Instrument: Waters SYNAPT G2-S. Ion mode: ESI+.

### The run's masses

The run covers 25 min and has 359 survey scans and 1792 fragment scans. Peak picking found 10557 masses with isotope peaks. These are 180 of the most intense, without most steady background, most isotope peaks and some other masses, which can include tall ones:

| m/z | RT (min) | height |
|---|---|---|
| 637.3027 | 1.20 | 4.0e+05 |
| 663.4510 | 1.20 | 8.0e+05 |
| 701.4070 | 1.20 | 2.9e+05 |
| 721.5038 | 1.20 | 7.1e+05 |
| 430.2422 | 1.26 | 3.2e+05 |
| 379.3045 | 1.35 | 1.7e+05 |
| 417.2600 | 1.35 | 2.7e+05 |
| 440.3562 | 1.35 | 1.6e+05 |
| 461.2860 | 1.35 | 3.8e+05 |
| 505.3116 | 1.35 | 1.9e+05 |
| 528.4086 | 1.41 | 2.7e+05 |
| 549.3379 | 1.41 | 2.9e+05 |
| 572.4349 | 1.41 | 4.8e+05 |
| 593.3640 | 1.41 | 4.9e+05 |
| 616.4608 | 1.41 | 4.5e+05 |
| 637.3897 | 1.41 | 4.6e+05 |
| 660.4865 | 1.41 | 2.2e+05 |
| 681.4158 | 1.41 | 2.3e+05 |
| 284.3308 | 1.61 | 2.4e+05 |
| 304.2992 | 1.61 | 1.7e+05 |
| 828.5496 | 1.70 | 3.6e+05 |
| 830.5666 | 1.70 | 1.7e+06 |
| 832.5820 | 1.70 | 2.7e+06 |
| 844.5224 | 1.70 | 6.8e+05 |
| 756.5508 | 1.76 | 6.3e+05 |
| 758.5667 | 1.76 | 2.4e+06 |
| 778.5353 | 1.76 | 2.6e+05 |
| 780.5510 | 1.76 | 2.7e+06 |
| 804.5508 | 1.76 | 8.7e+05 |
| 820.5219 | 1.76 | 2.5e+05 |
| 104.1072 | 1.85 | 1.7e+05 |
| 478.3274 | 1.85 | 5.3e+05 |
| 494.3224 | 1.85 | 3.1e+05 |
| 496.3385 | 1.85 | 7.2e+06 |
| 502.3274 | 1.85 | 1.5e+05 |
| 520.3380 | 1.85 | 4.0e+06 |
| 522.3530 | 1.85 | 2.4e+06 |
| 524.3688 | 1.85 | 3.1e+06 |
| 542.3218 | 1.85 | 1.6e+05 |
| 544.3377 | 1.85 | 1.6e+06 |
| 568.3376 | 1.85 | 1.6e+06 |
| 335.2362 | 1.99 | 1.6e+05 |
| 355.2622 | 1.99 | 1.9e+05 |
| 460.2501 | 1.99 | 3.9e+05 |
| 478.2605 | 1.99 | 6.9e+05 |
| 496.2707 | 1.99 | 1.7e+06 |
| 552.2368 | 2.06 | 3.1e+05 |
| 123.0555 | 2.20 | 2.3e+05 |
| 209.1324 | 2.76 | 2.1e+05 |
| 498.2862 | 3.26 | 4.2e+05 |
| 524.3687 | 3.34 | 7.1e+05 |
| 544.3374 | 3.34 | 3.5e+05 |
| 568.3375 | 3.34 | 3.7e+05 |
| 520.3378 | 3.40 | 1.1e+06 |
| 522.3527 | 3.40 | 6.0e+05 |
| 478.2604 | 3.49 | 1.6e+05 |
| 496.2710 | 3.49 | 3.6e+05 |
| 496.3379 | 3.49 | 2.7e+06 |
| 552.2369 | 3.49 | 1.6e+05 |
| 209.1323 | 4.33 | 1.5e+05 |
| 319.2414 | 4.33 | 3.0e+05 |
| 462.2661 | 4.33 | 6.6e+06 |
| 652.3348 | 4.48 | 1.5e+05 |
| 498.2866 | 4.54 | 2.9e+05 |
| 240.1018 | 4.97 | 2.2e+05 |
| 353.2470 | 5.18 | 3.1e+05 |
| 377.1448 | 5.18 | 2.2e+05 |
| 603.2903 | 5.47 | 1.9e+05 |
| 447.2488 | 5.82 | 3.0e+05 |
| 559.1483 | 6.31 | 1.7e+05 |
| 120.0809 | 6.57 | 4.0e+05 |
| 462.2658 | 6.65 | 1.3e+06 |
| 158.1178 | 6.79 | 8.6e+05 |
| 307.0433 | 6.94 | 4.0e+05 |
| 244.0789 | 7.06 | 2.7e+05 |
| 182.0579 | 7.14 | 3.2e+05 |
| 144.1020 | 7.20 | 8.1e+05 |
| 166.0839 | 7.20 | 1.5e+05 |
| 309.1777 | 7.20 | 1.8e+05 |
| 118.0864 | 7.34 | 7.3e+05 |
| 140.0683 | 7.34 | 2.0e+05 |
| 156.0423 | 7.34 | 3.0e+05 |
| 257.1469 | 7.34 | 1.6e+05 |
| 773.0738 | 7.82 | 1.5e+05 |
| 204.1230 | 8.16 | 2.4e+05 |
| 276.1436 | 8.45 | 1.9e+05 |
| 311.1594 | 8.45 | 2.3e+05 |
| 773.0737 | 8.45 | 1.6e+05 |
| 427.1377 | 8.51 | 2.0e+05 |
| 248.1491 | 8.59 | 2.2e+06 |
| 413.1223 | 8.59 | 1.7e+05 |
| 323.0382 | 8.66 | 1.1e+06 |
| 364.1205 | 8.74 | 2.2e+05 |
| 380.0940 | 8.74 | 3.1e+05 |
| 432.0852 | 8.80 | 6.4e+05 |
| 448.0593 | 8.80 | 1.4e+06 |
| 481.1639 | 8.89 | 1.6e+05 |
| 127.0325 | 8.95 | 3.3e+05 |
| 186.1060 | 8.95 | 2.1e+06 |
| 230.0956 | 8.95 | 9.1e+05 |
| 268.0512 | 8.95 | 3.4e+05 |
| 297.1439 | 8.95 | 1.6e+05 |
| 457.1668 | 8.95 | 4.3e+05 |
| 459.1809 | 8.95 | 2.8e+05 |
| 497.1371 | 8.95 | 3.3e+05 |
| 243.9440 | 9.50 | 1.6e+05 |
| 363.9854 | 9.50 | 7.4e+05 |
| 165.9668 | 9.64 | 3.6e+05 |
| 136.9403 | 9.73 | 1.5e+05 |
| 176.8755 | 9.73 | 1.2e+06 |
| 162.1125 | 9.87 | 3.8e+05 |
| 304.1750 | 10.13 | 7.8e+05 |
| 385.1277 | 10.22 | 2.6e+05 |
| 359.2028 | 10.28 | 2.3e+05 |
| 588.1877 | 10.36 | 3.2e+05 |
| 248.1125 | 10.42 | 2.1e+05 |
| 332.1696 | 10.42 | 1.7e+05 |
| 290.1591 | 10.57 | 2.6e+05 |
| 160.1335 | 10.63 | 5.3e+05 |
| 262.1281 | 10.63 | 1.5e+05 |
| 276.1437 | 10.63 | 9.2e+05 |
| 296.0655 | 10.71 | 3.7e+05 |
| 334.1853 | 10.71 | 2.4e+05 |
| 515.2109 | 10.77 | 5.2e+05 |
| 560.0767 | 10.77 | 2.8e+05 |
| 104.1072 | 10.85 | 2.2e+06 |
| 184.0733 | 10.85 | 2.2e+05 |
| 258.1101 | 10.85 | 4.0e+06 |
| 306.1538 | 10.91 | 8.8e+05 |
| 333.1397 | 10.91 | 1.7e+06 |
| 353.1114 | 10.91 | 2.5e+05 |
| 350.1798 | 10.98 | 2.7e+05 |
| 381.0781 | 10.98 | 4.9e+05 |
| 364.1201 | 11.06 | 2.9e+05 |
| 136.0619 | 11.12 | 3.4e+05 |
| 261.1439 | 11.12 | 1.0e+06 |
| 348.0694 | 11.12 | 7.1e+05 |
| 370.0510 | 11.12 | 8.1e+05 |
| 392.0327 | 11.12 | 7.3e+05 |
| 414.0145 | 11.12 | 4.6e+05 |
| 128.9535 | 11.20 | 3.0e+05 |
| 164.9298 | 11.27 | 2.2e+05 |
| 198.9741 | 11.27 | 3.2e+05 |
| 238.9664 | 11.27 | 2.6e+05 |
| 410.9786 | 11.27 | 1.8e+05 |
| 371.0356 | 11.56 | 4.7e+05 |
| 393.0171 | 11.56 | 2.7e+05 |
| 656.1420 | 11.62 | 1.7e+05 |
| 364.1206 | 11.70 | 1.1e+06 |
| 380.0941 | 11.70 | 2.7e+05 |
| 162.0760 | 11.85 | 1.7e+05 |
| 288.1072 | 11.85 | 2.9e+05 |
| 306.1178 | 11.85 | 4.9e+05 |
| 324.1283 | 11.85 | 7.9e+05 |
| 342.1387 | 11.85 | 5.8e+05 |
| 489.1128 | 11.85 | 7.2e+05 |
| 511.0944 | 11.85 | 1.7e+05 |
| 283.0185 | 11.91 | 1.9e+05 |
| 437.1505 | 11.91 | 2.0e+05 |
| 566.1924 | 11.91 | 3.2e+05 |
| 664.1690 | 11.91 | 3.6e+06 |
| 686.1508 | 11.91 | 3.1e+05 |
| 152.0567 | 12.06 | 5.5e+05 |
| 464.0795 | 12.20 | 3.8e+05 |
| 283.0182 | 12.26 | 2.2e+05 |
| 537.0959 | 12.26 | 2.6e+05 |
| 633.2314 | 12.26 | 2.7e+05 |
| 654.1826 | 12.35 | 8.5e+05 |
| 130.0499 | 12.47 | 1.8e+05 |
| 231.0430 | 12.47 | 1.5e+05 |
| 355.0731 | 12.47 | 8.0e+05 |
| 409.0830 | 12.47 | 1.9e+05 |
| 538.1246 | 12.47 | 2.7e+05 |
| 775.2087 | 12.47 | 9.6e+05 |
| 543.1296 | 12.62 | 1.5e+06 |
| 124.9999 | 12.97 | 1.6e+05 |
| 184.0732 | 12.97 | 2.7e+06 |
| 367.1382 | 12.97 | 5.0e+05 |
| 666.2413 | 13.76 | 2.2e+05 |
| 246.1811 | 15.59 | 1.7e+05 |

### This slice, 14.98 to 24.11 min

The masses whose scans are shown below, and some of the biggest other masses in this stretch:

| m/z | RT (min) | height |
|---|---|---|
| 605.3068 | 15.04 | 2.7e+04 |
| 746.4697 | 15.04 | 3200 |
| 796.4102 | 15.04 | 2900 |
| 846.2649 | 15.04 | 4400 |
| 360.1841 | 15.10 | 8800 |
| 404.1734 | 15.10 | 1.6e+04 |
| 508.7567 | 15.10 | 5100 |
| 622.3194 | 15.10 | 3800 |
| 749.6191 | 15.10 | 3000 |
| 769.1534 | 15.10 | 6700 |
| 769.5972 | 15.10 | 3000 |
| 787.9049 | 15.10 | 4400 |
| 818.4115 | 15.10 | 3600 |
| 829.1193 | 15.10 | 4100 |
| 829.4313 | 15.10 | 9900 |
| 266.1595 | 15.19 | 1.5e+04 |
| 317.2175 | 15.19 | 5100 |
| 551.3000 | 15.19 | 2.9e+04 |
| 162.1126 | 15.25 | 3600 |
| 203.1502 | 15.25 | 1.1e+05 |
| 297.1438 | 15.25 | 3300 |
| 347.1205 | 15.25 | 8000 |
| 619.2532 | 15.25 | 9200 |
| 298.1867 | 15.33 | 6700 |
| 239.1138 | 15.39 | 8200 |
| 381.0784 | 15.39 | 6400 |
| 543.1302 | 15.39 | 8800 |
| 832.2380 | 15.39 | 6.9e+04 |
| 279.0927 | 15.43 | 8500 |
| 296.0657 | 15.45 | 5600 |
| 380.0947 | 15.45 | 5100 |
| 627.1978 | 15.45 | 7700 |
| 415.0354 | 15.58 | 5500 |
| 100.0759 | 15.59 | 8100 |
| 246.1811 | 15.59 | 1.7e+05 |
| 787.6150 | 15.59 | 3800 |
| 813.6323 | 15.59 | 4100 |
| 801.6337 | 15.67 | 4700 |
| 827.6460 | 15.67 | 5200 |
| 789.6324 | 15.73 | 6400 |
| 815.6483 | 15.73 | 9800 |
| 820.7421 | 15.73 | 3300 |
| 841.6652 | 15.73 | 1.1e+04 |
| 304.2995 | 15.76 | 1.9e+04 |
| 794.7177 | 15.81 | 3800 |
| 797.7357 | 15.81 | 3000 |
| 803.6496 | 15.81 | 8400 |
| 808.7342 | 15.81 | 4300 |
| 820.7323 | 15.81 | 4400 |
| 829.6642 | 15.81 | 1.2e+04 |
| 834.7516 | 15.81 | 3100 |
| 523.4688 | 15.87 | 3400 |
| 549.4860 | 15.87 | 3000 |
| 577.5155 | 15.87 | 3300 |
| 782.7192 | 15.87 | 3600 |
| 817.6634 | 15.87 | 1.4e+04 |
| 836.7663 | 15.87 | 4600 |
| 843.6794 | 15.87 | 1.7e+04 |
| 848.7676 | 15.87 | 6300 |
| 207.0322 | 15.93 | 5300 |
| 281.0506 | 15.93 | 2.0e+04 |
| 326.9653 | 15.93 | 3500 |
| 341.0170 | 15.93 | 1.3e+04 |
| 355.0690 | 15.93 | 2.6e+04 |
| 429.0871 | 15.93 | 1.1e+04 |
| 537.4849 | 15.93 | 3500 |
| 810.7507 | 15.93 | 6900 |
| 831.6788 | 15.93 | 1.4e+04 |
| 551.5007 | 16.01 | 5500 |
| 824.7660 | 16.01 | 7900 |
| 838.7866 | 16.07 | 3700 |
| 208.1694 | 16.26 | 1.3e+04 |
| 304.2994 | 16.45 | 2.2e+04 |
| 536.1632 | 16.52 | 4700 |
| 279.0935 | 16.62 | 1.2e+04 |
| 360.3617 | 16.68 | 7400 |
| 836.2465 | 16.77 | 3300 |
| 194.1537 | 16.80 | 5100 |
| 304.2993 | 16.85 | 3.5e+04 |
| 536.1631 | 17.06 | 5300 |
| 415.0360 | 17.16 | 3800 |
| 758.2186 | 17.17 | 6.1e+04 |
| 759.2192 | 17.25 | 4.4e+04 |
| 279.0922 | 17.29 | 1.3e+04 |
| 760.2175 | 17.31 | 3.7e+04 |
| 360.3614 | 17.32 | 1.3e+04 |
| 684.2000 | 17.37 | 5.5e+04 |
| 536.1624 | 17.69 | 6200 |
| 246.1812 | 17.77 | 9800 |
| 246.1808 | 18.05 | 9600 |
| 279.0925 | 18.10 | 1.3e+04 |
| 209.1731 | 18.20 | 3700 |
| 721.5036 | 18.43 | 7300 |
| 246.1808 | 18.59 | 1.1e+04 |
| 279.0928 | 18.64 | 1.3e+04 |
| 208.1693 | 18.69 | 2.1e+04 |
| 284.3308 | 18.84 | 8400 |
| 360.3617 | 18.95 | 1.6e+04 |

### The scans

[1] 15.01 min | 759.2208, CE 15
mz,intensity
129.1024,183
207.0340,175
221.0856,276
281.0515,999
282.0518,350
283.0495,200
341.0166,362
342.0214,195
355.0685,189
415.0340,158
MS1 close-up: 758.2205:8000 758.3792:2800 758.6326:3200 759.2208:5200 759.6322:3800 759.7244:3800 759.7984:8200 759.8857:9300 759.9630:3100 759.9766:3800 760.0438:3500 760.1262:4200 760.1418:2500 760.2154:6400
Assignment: By mass alone: 129.1024 C6H13N2O+. No confident formula. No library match. The spectrum may be mixed.

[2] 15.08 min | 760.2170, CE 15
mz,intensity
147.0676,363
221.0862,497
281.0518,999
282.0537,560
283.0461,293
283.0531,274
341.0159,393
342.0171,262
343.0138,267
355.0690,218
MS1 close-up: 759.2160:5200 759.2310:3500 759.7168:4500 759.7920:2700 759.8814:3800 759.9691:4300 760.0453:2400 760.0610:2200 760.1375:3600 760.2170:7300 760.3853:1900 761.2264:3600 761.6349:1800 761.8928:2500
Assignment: No confident formula. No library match. The spectrum may be mixed.

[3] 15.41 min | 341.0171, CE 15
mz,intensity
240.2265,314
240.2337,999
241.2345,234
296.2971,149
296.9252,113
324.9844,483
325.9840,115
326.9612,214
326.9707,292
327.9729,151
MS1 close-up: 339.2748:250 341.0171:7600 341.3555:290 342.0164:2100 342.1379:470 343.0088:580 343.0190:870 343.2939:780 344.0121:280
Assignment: No confident formula. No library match.

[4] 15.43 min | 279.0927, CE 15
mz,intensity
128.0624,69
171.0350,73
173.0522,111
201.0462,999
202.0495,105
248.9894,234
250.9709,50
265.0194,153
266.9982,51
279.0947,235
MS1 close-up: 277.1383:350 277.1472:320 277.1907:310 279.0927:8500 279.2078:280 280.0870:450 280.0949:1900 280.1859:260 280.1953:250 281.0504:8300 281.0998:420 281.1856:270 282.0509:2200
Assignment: Tentatively Triphenylphosphine oxide, O=P(c1ccccc1)(c1ccccc1)c1ccccc1 or a related isomer (C18H15OP, [M+H]+). Class: Benzene and substituted derivatives.
Fragment ions: 279.0947: C18H16OP+ (precursor); 201.0462: C12H10OP+ loss of C6H6
Possible structures for C18H15OP [M+H]+ (probability): Triphenylphosphine oxide, O=P(c1ccccc1)(c1ccccc1)c1ccccc1 (28%); 5-phenyl-8,9-dihydrobenzo[b]phosphindole 5-oxide, O=P1(c2ccccc2)C2=C(CCC=C2)c2ccccc21 (7%); 2-diphenylphosphanylphenol, Oc1ccccc1P(c1ccccc1)c1ccccc1 (5%); not listed (60%)

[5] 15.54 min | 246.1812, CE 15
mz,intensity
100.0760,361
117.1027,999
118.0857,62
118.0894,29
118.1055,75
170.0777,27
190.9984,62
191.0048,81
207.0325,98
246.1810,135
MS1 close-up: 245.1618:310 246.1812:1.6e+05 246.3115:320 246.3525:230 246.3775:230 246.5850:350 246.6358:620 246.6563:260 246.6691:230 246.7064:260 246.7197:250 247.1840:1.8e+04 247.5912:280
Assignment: By mass alone: 118.0857 C5H12NO2+, 117.1027 C5H13N2O+, 100.0760 C5H10NO+. No confident formula. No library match.

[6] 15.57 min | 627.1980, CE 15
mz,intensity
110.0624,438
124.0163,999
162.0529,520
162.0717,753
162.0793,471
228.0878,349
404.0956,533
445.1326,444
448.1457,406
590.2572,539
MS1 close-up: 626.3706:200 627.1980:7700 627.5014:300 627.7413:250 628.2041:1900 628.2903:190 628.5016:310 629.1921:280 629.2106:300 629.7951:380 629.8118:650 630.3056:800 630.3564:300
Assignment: No confident formula. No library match.

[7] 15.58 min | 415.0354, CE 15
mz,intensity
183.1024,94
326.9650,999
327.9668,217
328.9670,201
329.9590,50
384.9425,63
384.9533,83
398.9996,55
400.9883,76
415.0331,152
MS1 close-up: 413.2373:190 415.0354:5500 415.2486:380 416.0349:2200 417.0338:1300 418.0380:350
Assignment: Reads as inorganic or metal-containing ion. A better scan would help confirm this.

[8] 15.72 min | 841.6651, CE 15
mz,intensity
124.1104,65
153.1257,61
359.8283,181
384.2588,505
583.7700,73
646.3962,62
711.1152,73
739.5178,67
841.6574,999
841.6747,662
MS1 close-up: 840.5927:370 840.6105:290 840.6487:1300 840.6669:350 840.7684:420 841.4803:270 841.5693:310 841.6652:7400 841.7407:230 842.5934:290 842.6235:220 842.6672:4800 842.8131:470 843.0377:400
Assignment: Best ion formula, uncertain: C51H94KO6+. This ion alone may not settle the call.

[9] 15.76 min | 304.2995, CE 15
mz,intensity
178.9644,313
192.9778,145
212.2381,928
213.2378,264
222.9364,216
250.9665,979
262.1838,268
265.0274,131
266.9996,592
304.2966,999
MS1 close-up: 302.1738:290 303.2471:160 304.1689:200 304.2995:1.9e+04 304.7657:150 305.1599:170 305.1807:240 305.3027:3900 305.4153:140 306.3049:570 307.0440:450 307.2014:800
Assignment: Mass differences fit C3H9NO2 to 213.2378. No confident formula. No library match.

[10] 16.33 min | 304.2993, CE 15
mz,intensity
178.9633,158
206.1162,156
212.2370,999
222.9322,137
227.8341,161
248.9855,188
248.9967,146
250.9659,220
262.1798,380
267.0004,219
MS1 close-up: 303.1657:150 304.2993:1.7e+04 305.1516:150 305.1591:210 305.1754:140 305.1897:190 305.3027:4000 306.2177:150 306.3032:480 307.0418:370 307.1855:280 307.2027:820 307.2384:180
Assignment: Tentatively Benzododecinium, CCCCCCCCCCCC[N+](C)(C)Cc1ccccc1 or a related isomer (C21H38N, [M]+). Much of the strong signal is not assigned to this ion.

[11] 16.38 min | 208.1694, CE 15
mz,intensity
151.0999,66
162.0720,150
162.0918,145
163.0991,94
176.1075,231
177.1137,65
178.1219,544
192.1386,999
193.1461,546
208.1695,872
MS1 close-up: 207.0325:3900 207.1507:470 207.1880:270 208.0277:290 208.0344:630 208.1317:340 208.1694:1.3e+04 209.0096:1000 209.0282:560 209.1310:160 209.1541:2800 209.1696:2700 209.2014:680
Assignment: Best ion formula, uncertain: C13H22NO+.
Fragment ions: 208.1695: C13H22NO+ (precursor); 193.1461: C12H19NO+•; 192.1386: C12H18NO+ loss of CH4; 178.1219: C11H16NO+ loss of C2H6
Possible structures for C13H21NO [M+H]+ (probability): CC(C)(C)c1ccc(O)c(C(C)(C)C)n1 (in silico) (13%); not listed (87%)

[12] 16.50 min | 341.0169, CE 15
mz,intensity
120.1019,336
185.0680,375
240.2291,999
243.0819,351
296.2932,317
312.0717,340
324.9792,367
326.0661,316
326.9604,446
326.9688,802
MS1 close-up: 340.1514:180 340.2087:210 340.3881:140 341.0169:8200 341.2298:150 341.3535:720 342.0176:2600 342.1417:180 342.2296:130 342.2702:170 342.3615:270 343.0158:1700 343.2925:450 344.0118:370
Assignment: By mass alone: 120.1019 C5H14NO2+. No confident formula. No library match.

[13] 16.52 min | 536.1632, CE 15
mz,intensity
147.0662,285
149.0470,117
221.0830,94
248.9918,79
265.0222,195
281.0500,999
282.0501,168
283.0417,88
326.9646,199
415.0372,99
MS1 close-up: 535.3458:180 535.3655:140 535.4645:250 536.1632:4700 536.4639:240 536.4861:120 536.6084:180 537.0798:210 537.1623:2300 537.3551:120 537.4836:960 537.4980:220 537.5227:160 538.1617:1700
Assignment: Reads as siloxane background ion.

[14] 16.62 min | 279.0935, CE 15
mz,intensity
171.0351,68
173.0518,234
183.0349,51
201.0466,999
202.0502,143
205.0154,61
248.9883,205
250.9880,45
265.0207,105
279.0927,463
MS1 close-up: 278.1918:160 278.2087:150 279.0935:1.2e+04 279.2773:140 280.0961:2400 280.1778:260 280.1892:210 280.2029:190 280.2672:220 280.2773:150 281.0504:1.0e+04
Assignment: [M+H]+ of C18H15OP; best candidate, uncertain: Triphenylphosphine oxide, O=P(c1ccccc1)(c1ccccc1)c1ccccc1. Class: Benzene and substituted derivatives. A better scan would help confirm this.
Fragment ions: 279.0927: C18H16OP+ (precursor); 201.0466: C12H10OP+ loss of C6H6
Possible structures for C18H15OP [M+H]+ (probability): Triphenylphosphine oxide, O=P(c1ccccc1)(c1ccccc1)c1ccccc1 (68%); 5-phenyl-8,9-dihydrobenzo[b]phosphindole 5-oxide, O=P1(c2ccccc2)C2=C(CCC=C2)c2ccccc21 (3%); not listed (29%)

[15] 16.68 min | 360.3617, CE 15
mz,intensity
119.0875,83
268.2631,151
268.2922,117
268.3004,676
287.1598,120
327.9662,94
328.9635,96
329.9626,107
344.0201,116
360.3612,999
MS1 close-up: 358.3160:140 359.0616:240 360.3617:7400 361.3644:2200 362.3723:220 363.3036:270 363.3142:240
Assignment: Tentatively Cetalkonium, CCCCCCCCCCCCCCCC[N+](C)(C)Cc1ccccc1 or a related isomer (C25H46N, [M]+).

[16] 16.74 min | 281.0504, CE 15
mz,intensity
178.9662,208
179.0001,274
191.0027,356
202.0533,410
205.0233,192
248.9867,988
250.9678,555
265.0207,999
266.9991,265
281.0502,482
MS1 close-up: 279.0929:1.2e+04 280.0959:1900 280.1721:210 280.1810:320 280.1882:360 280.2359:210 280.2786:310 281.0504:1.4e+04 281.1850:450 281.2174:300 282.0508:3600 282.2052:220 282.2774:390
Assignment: No confident formula. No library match.

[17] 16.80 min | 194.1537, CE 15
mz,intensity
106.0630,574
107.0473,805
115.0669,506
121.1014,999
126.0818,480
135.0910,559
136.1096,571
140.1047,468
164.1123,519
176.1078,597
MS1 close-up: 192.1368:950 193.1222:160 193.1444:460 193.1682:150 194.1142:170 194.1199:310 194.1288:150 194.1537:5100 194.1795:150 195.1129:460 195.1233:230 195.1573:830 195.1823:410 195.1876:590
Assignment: Best ion formula, uncertain: C12H20NO+. Much of the strong signal is not assigned to this ion.

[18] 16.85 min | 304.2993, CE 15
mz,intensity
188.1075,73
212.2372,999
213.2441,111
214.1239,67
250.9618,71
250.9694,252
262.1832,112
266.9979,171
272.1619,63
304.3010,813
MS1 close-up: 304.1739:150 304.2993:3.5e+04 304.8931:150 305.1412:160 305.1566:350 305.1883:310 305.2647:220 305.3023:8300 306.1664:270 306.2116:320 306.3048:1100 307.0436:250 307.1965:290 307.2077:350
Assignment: Tentatively Benzododecinium, CCCCCCCCCCCC[N+](C)(C)Cc1ccccc1 or a related isomer (C21H38N, [M]+). Class: Benzene and substituted derivatives.
Fragment ions: 304.3010: C21H38N+ (precursor); 212.2372: C14H30N+ loss of C7H8

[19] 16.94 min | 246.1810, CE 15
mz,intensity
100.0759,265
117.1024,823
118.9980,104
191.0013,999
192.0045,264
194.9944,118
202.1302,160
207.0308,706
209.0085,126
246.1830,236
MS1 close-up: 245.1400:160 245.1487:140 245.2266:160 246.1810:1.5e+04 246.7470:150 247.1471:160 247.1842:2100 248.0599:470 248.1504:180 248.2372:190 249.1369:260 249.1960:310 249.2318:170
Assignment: By mass alone: 117.1024 C5H13N2O+, 100.0759 C5H10NO+. No confident formula. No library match.

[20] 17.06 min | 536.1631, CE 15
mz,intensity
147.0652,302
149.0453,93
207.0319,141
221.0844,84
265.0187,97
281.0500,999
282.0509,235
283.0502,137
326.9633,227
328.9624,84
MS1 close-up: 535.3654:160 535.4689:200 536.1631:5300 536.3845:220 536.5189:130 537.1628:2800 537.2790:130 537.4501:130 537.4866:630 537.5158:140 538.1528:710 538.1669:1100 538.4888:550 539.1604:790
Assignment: Reads as siloxane background ion.

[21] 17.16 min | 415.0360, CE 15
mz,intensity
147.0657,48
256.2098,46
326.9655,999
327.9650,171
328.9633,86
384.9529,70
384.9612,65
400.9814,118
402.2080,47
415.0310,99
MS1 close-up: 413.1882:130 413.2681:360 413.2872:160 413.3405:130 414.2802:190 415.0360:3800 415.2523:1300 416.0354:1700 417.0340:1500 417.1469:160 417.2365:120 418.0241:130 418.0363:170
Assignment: Ranked ion formulas (unconfirmed): C21H13ClFO6+ 0.08. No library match.

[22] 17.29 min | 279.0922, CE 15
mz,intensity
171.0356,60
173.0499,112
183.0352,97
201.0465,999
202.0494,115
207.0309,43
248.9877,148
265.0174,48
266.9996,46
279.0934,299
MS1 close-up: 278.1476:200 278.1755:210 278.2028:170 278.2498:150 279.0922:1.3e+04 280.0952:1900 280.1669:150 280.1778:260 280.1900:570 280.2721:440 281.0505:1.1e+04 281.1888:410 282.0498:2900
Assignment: [M+H]+ of C18H15OP; best candidate, uncertain: Triphenylphosphine oxide, O=P(c1ccccc1)(c1ccccc1)c1ccccc1. Class: Benzene and substituted derivatives. A better scan would help confirm this.
Fragment ions: 279.0934: C18H16OP+ (precursor); 201.0465: C12H10OP+ loss of C6H6
Possible structures for C18H15OP [M+H]+ (probability): Triphenylphosphine oxide, O=P(c1ccccc1)(c1ccccc1)c1ccccc1 (54%); not listed (46%)

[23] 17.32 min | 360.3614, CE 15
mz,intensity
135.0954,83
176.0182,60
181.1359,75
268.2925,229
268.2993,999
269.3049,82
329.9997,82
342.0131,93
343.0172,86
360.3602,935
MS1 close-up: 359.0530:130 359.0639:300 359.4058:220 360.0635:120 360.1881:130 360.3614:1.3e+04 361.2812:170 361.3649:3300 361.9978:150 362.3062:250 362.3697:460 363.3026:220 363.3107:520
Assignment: Tentatively Cetalkonium, CCCCCCCCCCCCCCCC[N+](C)(C)Cc1ccccc1 or a related isomer (C25H46N, [M]+). Class: Benzene and substituted derivatives.
Fragment ions: 360.3602: C25H46N+ (precursor); 268.2993: C18H38N+ loss of C7H8

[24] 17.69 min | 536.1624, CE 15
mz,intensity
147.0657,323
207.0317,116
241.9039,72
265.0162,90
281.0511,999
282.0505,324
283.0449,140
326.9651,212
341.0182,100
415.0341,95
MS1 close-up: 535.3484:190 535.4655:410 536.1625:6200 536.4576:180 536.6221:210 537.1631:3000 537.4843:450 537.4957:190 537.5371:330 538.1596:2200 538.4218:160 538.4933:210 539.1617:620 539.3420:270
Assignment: Reads as siloxane background ion.

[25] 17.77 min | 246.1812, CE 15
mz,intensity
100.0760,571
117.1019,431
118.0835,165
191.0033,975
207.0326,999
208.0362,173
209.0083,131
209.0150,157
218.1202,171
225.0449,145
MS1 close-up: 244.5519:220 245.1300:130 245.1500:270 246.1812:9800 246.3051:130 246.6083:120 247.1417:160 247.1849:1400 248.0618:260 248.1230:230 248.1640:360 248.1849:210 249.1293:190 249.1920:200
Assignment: By mass alone: 117.1019 C5H13N2O+, 100.0760 C5H10NO+. No confident formula. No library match.

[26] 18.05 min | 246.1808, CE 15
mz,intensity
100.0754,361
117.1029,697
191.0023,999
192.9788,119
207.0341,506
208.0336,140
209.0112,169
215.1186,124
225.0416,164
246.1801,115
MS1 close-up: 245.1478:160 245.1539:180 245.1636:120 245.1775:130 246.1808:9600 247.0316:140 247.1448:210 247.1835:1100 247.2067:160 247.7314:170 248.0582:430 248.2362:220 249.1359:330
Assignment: By mass alone: 117.1029 C5H13N2O+. No confident formula. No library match.

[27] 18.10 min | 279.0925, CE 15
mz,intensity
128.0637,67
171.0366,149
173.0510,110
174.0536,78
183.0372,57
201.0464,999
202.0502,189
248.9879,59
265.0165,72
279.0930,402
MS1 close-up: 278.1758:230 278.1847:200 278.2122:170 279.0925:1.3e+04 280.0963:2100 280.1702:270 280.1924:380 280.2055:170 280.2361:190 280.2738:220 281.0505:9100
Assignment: Likely Triphenylphosphine oxide, O=P(c1ccccc1)(c1ccccc1)c1ccccc1 (C18H15OP, [M+H]+). Class: Benzene and substituted derivatives. A better scan would help confirm this.
Fragment ions: 279.0930: C18H16OP+ (precursor); 201.0464: C12H10OP+ (piece *P(=O)(c1ccccc1)c1ccccc1)
Possible structures for C18H15OP [M+H]+ (probability): Triphenylphosphine oxide, O=P(c1ccccc1)(c1ccccc1)c1ccccc1 (82%); not listed (18%)

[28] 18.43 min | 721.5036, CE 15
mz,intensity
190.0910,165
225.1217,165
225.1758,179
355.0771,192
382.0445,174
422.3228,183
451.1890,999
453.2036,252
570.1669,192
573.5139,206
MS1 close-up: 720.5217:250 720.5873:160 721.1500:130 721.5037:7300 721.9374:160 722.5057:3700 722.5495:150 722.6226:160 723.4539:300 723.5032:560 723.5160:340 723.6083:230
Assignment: No confident formula. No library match.

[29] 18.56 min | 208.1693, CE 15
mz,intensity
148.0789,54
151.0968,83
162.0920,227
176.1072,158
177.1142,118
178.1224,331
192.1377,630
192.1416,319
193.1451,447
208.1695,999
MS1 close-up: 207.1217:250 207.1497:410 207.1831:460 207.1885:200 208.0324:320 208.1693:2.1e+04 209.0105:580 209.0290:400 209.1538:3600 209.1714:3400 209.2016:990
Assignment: Best ion formula, uncertain: C13H22NO+. This ion alone may not settle the call.

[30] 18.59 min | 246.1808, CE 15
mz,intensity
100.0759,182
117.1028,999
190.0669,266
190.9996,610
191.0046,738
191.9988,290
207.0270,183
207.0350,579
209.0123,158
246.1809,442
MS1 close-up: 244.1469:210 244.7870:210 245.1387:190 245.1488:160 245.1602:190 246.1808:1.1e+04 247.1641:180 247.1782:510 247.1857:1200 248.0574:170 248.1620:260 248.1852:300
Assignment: By mass alone: 117.1028 C5H13N2O+, 100.0759 C5H10NO+. No confident formula. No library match.

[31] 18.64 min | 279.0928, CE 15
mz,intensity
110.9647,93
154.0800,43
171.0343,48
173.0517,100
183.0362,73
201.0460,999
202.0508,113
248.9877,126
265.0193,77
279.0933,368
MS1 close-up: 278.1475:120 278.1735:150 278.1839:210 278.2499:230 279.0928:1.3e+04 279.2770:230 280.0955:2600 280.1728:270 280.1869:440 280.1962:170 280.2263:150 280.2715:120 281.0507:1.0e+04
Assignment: [M+H]+ of C18H15OP; best candidate, uncertain: Triphenylphosphine oxide, O=P(c1ccccc1)(c1ccccc1)c1ccccc1. Class: Benzene and substituted derivatives. A better scan would help confirm this.
Fragment ions: 201.0460: C12H10OP+ loss of C6H6
Possible structures for C18H15OP [M+H]+ (probability): Triphenylphosphine oxide, O=P(c1ccccc1)(c1ccccc1)c1ccccc1 (54%); not listed (46%)

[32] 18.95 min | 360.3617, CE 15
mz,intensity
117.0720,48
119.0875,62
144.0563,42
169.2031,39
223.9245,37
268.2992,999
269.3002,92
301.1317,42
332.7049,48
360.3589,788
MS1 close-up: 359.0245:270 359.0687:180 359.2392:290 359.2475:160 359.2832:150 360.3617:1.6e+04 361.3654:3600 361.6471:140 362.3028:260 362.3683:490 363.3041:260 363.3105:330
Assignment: Tentatively Cetalkonium, CCCCCCCCCCCCCCCC[N+](C)(C)Cc1ccccc1 or a related isomer (C25H46N, [M]+). Class: Benzene and substituted derivatives.
Fragment ions: 360.3589: C25H46N+ (precursor); 268.2992: C18H38N+ loss of C7H8

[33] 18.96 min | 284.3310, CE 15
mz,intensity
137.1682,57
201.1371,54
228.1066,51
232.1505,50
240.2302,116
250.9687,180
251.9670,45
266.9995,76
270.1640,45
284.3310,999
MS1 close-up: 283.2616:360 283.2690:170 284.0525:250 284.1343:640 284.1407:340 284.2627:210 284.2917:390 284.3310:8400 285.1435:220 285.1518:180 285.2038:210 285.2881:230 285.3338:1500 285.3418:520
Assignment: No confident formula. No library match.

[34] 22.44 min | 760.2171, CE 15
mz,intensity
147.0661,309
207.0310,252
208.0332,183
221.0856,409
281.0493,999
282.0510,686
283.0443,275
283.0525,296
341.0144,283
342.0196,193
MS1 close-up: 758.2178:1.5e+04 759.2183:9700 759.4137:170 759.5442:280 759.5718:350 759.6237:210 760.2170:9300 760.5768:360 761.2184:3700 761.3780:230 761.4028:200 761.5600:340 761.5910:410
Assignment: Reads as siloxane background ion.

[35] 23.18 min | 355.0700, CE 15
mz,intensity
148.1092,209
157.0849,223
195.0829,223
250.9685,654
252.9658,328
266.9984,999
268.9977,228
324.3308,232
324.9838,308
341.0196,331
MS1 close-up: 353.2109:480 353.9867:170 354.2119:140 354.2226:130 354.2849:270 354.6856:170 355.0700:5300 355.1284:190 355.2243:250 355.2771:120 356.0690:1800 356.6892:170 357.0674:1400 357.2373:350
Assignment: No confident formula. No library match.

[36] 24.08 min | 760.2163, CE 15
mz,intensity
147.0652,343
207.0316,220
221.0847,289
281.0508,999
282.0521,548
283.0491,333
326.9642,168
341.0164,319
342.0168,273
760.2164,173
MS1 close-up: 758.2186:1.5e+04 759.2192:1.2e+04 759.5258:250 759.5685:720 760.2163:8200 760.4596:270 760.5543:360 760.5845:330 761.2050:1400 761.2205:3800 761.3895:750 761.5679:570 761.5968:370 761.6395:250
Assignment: Reads as siloxane background ion.

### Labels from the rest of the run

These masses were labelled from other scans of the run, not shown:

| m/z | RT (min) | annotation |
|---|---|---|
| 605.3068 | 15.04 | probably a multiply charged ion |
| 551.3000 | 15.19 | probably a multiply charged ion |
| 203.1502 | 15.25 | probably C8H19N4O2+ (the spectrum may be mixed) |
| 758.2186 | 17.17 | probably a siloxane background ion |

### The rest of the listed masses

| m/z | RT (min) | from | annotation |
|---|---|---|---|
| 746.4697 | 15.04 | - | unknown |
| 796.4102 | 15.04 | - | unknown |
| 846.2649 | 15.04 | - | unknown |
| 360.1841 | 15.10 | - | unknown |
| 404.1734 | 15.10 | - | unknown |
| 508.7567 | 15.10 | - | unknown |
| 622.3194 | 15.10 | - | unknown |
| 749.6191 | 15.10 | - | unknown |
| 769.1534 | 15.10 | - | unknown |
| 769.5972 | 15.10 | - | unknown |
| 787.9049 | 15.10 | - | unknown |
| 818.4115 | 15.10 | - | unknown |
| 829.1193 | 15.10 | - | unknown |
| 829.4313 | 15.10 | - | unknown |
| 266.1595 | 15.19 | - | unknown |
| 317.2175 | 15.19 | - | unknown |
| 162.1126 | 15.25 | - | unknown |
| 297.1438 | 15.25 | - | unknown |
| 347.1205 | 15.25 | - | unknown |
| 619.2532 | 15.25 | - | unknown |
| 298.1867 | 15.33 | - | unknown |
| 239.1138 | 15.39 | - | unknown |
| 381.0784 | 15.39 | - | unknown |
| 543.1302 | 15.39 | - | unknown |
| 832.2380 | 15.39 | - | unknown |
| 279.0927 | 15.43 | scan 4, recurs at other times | tentatively Triphenylphosphine oxide or an isomer, C18H15OP [M+H]+, usually a lab contaminant (perhaps background, or a peak's tail) |
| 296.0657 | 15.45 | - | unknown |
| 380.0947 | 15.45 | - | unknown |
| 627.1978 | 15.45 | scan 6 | unknown |
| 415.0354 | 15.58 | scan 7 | probably an inorganic or metal-containing ion |
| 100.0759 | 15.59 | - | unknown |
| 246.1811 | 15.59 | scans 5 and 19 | unknown |
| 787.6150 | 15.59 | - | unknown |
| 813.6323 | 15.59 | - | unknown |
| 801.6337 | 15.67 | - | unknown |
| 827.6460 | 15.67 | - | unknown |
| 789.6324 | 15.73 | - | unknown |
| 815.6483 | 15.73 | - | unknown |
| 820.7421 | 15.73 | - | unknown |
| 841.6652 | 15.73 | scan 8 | tentatively C51H94KO6+ |
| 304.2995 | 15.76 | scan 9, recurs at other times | unknown (perhaps background, or a peak's tail) |
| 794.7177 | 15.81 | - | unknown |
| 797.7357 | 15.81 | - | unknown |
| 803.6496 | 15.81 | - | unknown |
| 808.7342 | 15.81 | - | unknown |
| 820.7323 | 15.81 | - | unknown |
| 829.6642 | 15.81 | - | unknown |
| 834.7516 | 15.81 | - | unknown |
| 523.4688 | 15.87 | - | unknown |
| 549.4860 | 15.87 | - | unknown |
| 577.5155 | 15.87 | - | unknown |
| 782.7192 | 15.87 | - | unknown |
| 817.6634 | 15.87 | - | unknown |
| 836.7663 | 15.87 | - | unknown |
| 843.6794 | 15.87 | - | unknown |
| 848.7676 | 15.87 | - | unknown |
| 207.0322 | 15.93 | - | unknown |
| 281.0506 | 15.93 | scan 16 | unknown |
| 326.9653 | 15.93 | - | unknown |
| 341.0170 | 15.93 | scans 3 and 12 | unknown |
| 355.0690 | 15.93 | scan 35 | unknown |
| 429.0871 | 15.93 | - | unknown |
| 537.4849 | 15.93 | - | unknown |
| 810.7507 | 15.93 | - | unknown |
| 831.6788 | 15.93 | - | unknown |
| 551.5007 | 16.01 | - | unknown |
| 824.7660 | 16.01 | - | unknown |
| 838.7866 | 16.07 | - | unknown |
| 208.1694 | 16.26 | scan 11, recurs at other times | tentatively C13H22NO+ (perhaps background, or a peak's tail) |
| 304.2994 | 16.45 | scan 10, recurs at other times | tentatively Benzododecinium or an isomer, C21H38N [M]+ (the spectrum may be mixed), usually a lab contaminant (perhaps background, or a peak's tail) |
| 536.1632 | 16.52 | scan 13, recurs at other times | probably a siloxane background ion (perhaps background, or a peak's tail) |
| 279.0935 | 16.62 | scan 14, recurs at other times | tentatively Triphenylphosphine oxide, C18H15OP [M+H]+, usually a lab contaminant (perhaps background, or a peak's tail) |
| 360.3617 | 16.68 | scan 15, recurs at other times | tentatively Cetalkonium or an isomer, C25H46N [M]+, usually a lab contaminant (perhaps background, or a peak's tail) |
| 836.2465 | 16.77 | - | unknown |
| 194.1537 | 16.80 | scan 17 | tentatively C12H20NO+ (the spectrum may be mixed) |
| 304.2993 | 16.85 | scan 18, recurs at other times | tentatively Benzododecinium or an isomer, C21H38N [M]+, usually a lab contaminant (perhaps background, or a peak's tail) |
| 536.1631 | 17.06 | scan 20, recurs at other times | probably a siloxane background ion (perhaps background, or a peak's tail) |
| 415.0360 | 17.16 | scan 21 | unknown |
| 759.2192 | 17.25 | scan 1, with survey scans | probably an isotope peak of 758.2186 |
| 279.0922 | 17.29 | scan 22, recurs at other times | tentatively Triphenylphosphine oxide, C18H15OP [M+H]+, usually a lab contaminant (perhaps background, or a peak's tail) |
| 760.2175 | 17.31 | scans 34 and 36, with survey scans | probably an isotope peak of 758.2186 |
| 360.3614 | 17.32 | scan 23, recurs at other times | tentatively Cetalkonium or an isomer, C25H46N [M]+, usually a lab contaminant (perhaps background, or a peak's tail) |
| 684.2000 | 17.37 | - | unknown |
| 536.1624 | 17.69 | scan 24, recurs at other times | probably a siloxane background ion (perhaps background, or a peak's tail) |
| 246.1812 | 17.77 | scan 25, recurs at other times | unknown (perhaps background, or a peak's tail) |
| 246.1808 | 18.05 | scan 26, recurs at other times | unknown (perhaps background, or a peak's tail) |
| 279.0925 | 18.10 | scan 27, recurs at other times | likely Triphenylphosphine oxide, C18H15OP [M+H]+, usually a lab contaminant (perhaps background, or a peak's tail) |
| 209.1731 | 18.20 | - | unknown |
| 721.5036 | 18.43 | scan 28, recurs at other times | unknown (perhaps background, or a peak's tail) |
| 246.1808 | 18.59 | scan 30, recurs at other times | unknown (perhaps background, or a peak's tail) |
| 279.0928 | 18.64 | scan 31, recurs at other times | tentatively Triphenylphosphine oxide, C18H15OP [M+H]+, usually a lab contaminant (perhaps background, or a peak's tail) |
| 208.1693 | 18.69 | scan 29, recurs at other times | tentatively C13H22NO+ (perhaps background, or a peak's tail) |
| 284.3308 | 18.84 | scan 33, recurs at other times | unknown (perhaps background, or a peak's tail) |
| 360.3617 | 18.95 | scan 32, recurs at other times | tentatively Cetalkonium or an isomer, C25H46N [M]+, usually a lab contaminant (perhaps background, or a peak's tail) |